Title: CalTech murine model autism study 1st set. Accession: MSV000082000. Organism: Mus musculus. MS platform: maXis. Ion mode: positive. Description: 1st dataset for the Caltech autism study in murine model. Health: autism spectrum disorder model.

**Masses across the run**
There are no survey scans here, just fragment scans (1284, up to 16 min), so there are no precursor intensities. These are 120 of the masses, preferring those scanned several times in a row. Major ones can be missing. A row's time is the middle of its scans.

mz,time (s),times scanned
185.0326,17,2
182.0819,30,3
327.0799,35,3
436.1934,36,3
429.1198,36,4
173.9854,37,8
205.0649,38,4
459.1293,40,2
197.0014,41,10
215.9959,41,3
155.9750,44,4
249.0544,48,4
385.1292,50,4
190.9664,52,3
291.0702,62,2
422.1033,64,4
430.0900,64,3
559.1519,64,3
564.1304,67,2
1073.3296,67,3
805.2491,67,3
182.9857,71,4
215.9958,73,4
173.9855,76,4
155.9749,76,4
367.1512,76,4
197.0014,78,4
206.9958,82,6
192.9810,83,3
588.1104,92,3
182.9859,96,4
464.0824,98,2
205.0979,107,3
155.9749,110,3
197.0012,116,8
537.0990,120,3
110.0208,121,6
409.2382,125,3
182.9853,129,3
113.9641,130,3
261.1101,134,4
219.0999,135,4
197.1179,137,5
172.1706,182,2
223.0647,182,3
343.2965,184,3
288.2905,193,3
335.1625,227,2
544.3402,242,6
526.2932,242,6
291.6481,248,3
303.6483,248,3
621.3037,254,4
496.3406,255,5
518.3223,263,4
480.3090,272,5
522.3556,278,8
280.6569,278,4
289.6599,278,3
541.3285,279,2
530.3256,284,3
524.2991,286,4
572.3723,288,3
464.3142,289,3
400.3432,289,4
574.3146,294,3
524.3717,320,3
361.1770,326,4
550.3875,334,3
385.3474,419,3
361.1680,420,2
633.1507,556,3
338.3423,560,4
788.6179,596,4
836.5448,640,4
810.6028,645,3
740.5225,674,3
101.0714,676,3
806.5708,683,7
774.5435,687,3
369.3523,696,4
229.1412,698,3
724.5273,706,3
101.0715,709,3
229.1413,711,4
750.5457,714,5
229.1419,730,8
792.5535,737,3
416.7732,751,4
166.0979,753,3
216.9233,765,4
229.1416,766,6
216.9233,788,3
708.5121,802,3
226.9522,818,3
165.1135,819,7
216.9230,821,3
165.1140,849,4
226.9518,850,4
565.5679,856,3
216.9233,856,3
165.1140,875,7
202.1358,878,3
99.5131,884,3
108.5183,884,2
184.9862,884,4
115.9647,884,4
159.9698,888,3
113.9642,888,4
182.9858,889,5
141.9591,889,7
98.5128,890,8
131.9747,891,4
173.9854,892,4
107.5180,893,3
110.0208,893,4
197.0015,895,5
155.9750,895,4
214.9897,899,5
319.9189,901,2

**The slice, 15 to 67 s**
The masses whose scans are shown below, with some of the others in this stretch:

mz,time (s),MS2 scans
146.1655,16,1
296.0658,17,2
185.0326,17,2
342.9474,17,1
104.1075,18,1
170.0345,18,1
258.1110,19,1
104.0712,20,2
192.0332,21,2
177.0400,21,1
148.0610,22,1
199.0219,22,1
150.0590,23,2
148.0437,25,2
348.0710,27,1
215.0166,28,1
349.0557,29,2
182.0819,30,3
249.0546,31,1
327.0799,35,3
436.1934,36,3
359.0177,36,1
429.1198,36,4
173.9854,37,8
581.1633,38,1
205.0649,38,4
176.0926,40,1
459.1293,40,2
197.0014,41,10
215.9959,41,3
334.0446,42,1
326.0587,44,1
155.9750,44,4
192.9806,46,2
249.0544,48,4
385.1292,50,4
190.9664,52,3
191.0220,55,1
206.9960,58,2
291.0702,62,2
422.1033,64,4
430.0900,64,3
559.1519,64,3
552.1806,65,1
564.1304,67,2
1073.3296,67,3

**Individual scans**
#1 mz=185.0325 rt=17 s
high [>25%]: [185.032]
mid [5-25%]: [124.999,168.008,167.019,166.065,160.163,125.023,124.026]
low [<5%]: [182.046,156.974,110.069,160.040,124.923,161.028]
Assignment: Tentative composition C5H10KN2O3+. This ion alone may not settle the call.

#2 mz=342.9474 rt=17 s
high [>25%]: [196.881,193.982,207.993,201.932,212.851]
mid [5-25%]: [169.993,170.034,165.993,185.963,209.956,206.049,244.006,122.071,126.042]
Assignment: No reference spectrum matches. Tentative formulas, best first: C10H10BrFKN2O3+ 0.15.

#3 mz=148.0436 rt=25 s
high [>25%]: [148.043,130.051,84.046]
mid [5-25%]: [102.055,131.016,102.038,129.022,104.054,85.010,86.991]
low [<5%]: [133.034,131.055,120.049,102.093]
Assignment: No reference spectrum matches. No confident formula. Precursor loses NH3 to 131.016, CH2O2 to 102.038. Fragments with one fitting formula: 102.055 C4H8NO2+, 84.046 C4H6NO+.

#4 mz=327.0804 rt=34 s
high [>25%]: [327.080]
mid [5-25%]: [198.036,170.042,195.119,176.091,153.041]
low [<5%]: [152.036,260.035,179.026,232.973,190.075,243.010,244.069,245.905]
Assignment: The ion is C11H16N2NaO8+. This ion alone may not settle the call. (p = 0.96).
Peak formulas, by exact mass: 170.042 = C5H9NNaO4+ | 176.091 = C7H14NO4+ | 179.026 = C2H8N2NaO6+ | 198.036 = C6H9NNaO5+ | 260.035 = C7H11NNaO8+ (C4H5N lost) | 327.080 = precursor

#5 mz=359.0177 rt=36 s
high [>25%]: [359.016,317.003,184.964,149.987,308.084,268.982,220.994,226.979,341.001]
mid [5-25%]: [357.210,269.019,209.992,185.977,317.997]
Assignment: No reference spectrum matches. No confident formula. Precursor loses C2H2O to 317.003.

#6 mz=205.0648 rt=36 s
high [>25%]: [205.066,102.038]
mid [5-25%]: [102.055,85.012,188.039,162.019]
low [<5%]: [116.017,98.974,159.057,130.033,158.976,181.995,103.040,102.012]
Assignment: Likely formula C7H12N2O3S ([M+H]+, ion C7H13N2O3S+). (p = 0.82). Likely class: Carboxylic acids and derivatives.
Ranked candidates for C7H12N2O3S [M+H]+: 2-[(2-methyl-1,3-thiazolidine-4-carbonyl)amino]acetic acid, CC1NC(C(=O)NCC(=O)O)CS1: 0.30 | none of these: 0.70
Peak formulas, by exact mass: 85.012 = C4H5S+ | 102.038 = C4H8NS+ | 102.055 = C4H8NO2+ | 116.017 = C4H6NOS+ (C3H7NO2 lost) | 159.057 = C6H11N2OS+ (CH2O2 lost) | 188.039 = C7H10NO3S+ (NH3 lost) | 205.066 = precursor

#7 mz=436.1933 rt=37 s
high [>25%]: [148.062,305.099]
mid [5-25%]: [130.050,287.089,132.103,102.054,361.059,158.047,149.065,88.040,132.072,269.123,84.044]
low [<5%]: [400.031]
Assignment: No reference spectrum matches. No confident formula. Fragments with one fitting formula: 132.103 C6H14NO2+, 102.054 C4H8NO2+, 88.040 C3H6NO2+, 84.044 C4H6NO+.

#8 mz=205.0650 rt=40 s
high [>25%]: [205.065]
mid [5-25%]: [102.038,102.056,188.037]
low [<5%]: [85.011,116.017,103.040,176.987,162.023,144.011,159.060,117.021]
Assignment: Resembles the [M+H]+ spectrum of Cys-gly (NC(CS)C(O)=NCC(=O)O, m/z 179.0485); the precursor differs by +C2H2. Likely C7H12N2O3S, observed as [M+H]+. Reads as C2H2 more (two carbons and a double bond). The link is tentative.
Peak formulas, by exact mass: 85.011 = C4H5S+ | 102.038 = C4H8NS+ | 102.056 = C4H8NO2+ | 116.017 = C4H6NOS+ (C3H7NO2 lost) | 144.011 = C5H6NO2S+ (C2H7NO lost) | 159.060 = C6H11N2OS+ (CH2O2 lost) | 162.023 = C5H8NO3S+ (C2H5N lost) | 188.037 = C7H10NO3S+ (NH3 lost) | 205.065 = precursor

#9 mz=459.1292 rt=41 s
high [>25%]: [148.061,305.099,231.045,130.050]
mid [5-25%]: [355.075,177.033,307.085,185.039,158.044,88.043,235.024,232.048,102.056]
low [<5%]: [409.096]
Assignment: Likely metal adduct ion. (p = 0.52)

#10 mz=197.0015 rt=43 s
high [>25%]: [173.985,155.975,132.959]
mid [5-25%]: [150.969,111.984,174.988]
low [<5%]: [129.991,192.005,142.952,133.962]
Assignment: Likely inorganic or metal-containing ion. (p = 0.80)

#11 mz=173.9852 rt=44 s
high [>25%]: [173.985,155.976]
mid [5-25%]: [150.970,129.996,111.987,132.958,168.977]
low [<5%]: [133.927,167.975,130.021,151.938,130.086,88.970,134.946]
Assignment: Likely inorganic or metal-containing ion. (p = 0.80)

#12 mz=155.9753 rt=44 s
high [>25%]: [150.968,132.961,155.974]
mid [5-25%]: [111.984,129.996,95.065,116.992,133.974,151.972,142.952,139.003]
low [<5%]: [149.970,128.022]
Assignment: Likely inorganic or metal-containing ion. (p = 0.80)

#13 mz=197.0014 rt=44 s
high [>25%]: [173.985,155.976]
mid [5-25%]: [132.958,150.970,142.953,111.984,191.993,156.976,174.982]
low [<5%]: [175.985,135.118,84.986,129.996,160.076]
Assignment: Likely inorganic or metal-containing ion. (p = 0.80)

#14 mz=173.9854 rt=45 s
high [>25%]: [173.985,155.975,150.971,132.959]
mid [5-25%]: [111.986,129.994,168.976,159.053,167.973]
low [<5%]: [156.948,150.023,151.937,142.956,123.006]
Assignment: Likely inorganic or metal-containing ion. (p = 0.80)

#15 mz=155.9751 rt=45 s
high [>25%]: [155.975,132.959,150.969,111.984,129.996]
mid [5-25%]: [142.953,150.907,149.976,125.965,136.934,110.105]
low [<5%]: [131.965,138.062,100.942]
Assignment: Likely inorganic or metal-containing ion. (p = 0.80)

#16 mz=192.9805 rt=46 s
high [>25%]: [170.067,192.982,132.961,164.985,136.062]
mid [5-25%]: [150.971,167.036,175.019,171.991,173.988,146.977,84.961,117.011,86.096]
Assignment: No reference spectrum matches. No confident formula. Precursor loses CO to 164.985.

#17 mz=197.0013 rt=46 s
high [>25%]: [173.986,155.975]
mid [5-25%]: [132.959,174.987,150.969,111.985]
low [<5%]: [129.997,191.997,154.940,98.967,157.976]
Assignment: Likely inorganic or metal-containing ion. (p = 0.80)

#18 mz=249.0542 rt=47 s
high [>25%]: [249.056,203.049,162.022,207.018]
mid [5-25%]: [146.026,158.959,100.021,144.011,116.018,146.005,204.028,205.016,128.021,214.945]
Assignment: Likely formula C8H12N2O5S ([M+H]+, ion C8H13N2O5S+). (p = 0.83). Likely class: Carboxylic acids and derivatives. This scan alone may not settle the call.
Peak formulas, by exact mass: 100.021 = C4H6NS+ | 116.018 = C4H6NOS+ | 144.011 = C5H6NO2S+ | 146.026 = C5H8NO2S+ | 162.022 = C5H8NO3S+ (C3H5NO2 lost) | 203.049 = C7H11N2O3S+ (CH2O2 lost) | 205.016 = C7H9O5S+ (CH4N2 lost) | 249.056 = precursor

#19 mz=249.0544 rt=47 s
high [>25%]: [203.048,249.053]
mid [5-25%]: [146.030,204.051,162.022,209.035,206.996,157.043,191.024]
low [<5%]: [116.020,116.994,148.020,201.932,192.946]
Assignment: Likely formula C8H12N2O5S ([M+H]+, ion C8H13N2O5S+). (p = 0.86). Likely class: Carboxylic acids and derivatives. This scan alone may not settle the call.
Ranked candidates for C8H12N2O5S [M+H]+: O=C(O)CNC(=O)C1CSCC(C(=O)O)N1 (in silico): 0.10 | none of these: 0.90
Peak formulas, by exact mass: 157.043 = C6H9N2OS+ (C2H4O4 lost) | 162.022 = C5H8NO3S+ (C3H5NO2 lost) | 203.048 = C7H11N2O3S+ (CH2O2 lost) | 249.053 = precursor

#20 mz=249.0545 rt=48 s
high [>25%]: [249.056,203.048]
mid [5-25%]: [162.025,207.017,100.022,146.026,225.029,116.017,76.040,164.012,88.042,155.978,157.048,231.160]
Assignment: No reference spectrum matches. Tentative formulas, best first: C8H13N2O5S+ 0.69. The first would be C8H12N2O5S as [M+H]+. Under C8H13N2O5S+: assigned product ions: 203.048 C7H11N2O3S+, 157.048 C7H9O4+, 146.026 C5H8NO2S+, 116.017 C4H6NOS+, 100.022 C4H6NS+, 76.040 C2H6NO2+. Precursor loses CH2O2 to 203.048.

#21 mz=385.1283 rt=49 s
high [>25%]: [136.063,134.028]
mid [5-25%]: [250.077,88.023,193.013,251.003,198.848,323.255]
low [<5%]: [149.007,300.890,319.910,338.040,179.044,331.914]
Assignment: Likely S-adenosylhomocysteine, Nc1ncnc2c1ncn2C1OC(CSCCC(N)C(=O)O)C(O)C1O (C14H20N6O5S, [M+H]+). (p = 0.87). Likely class: 5'-deoxyribonucleosides.
Ranked candidates for C14H20N6O5S [M+H]+: S-adenosylhomocysteine, Nc1ncnc2c1ncn2C1OC(CSCCC(N)C(=O)O)C(O)C1O: 0.87 | none of these: 0.13
Peak formulas, by exact mass: 88.023 = C3H6NS+ | 134.028 = C4H8NO2S+ from *SCCC(N)C(=O)O | 179.044 = C8H7N2O3+

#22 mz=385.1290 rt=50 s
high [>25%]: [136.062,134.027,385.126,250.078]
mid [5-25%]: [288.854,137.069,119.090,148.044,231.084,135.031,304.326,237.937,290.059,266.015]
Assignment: [M+H]+ of C14H20N6O5S; best candidate, uncertain: S-adenosylhomocysteine, Nc1ncnc2c1ncn2C1OC(CSCCC(N)C(=O)O)C(O)C1O. (p = 0.58). Likely class: 5'-deoxyribonucleosides.
Ranked candidates for C14H20N6O5S [M+H]+: S-adenosylhomocysteine, Nc1ncnc2c1ncn2C1OC(CSCCC(N)C(=O)O)C(O)C1O: 0.58 | Nc1ncnc2c1ncn2C1OC(C(S)CCC(N)C(=O)O)C(O)C1O: 0.04 | none of these: 0.38
Peak formulas, by exact mass: 119.090 = C6H15S+ | 134.027 = C4H8NO2S+ | 136.062 = C5H6N5+ | 148.044 = C5H10NO2S+ | 290.059 = C13H12N3O3S+ | 385.126 = precursor

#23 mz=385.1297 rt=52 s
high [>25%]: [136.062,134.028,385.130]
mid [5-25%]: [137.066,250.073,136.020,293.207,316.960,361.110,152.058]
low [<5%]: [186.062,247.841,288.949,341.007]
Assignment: [M+H]+ of C14H20N6O5S; best candidate, uncertain: S-adenosylhomocysteine, Nc1ncnc2c1ncn2C1OC(CSCCC(N)C(=O)O)C(O)C1O. (p = 0.58). Likely class: 5'-deoxyribonucleosides.
Ranked candidates for C14H20N6O5S [M+H]+: S-adenosylhomocysteine, Nc1ncnc2c1ncn2C1OC(CSCCC(N)C(=O)O)C(O)C1O: 0.58 | Nc1ncnc2c1ncn2C1OC(CSCCC(N)OC=O)C(O)C1O: 0.04 | COC(=O)C(N)CSCC1OC(n2cnc3c(N)ncnc32)C(O)C1O (in silico): 0.04 | Nc1ncnc2c1ncn2C1OC(C(S)CCC(N)C(=O)O)C(O)C1O: 0.03 | none of these: 0.31
Peak formulas, by exact mass: 134.028 = C4H8NO2S+ | 136.020 = C7H6NS+ | 186.062 = C5H8N5O3+ | 385.130 = precursor

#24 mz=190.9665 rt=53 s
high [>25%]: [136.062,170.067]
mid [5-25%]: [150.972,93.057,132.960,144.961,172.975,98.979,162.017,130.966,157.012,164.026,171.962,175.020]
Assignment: Tentative composition C7H5Cl2O2+. Some main peaks are unassigned, so the spectrum may be mixed.

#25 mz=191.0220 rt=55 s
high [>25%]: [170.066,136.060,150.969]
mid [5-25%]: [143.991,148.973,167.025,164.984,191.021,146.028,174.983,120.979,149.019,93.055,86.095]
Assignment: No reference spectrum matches. No confident formula. Precursor loses C3H6 to 148.973.

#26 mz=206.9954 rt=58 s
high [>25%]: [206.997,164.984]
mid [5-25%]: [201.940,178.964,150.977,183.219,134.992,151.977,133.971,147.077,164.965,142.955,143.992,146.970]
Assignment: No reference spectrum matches. No confident formula. Precursor loses C2H4 to 178.964, C2H2O to 164.984.

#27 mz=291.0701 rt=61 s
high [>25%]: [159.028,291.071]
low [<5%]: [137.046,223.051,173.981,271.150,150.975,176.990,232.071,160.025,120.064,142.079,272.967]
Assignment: Inosine, O=c1nc[nH]c2c1ncn2C1OC(CO)C(O)C1O; C10H12N4O5, [M+Na]+. No standard was run. (p = 0.90). Likely class: Purine nucleosides.
Ranked candidates for C10H12N4O5 [M+Na]+: Inosine, O=c1nc[nH]c2c1ncn2C1OC(CO)C(O)C1O: 0.90 | none of these: 0.10
Peak formulas, by exact mass: 159.028 = C5H4N4NaO+ | 291.071 = precursor

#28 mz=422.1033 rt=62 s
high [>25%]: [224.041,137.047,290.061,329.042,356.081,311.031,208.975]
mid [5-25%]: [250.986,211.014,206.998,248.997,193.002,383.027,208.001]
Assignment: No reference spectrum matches. Tentative formulas, best first: C18H20N3O7S+ 0.20. Precursor loses C5H8O4 to 290.061.

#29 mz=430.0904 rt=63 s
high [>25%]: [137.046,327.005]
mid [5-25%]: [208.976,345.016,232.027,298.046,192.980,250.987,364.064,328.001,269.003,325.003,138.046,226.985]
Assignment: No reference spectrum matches. Tentative formulas, best first: C16H20N3O9S+ 0.10. Precursor loses C5H8O4 to 298.046.

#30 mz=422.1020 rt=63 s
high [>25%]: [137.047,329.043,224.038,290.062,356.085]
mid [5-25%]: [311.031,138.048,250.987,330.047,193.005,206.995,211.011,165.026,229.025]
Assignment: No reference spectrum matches. Tentative formulas, best first: C18H20N3O7S+ 0.26.

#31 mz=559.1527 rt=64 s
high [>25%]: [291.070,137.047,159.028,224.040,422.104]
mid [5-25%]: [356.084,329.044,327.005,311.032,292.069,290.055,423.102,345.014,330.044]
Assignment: Comes out with scan 27, and the two masses fit one molecule, C10H12N4O5, as [M+Na]+ there and [2M+Na]+ here. The ion is then C20H24N8NaO10+.

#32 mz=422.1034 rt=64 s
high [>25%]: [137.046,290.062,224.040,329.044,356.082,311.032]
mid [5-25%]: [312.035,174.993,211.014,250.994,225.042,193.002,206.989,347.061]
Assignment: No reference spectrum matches. Tentative formulas, best first: C18H20N3O7S+ 0.26. Precursor loses C5H8O4 to 290.062.

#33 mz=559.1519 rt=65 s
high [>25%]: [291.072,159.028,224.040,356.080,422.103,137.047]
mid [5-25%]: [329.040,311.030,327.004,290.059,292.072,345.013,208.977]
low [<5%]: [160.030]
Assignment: Appears at about the same time as scan 27, and the two masses fit one molecule, C10H12N4O5, as [M+Na]+ there and [2M+Na]+ here. That would make the ion C20H24N8NaO10+.

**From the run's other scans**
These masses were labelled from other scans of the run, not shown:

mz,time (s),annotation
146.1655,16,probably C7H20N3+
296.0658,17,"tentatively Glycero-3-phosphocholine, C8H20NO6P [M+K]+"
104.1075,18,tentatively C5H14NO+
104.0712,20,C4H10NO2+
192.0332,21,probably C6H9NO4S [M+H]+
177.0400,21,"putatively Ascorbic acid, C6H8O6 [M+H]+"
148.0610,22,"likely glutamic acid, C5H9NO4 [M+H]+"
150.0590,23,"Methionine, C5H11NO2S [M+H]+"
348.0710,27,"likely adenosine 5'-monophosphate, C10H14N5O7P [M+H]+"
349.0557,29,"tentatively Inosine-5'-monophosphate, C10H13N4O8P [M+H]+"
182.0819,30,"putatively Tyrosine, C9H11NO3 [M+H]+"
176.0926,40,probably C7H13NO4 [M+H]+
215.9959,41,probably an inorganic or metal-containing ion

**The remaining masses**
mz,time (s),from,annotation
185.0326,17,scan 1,tentatively C5H10KN2O3+
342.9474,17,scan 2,no label
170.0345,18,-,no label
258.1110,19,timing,probably [M+H]+ of the molecule that gives 296.0658 (tentatively Glycero-3-phosphocholine)
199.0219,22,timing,probably [M+Na]+ of the molecule that gives 177.0400 (putatively Ascorbic acid)
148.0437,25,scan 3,no label
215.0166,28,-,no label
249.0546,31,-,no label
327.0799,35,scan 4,probably C11H16N2NaO8+
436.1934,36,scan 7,no label
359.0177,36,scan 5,no label
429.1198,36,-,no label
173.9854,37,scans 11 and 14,probably an inorganic or metal-containing ion
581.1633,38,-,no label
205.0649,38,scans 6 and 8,probably C7H12N2O3S [M+H]+
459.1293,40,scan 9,probably a metal adduct ion
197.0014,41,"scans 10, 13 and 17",probably an inorganic or metal-containing ion
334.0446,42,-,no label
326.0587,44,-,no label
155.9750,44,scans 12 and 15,probably an inorganic or metal-containing ion
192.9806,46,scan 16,no label
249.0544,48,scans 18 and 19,probably C8H12N2O5S [M+H]+
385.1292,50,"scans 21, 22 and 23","likely S-adenosylhomocysteine, C14H20N6O5S [M+H]+"
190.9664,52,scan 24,tentatively C7H5Cl2O2+ (the spectrum may be mixed)
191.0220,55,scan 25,no label
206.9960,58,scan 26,no label
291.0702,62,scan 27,"Inosine, C10H12N4O5 [M+Na]+"
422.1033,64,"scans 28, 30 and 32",no label
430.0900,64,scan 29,no label
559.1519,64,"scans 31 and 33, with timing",probably [2M+Na]+ of the molecule that gives 291.0702 (Inosine)
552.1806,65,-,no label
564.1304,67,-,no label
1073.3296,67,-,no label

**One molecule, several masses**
- At 17 s, 2 masses probably come from one molecule, tentatively Glycero-3-phosphocholine (C8H20NO6P): 296.0658 [M+K]+ and 258.1110 [M+H]+.
- At 21 s, 2 masses probably come from one molecule, putatively Ascorbic acid (C6H8O6): 177.0400 [M+H]+ and 199.0219 [M+Na]+.
- At 62 s, 2 masses probably come from one molecule, Inosine (C10H12N4O5): 291.0702 [M+Na]+ and 559.1519 [2M+Na]+.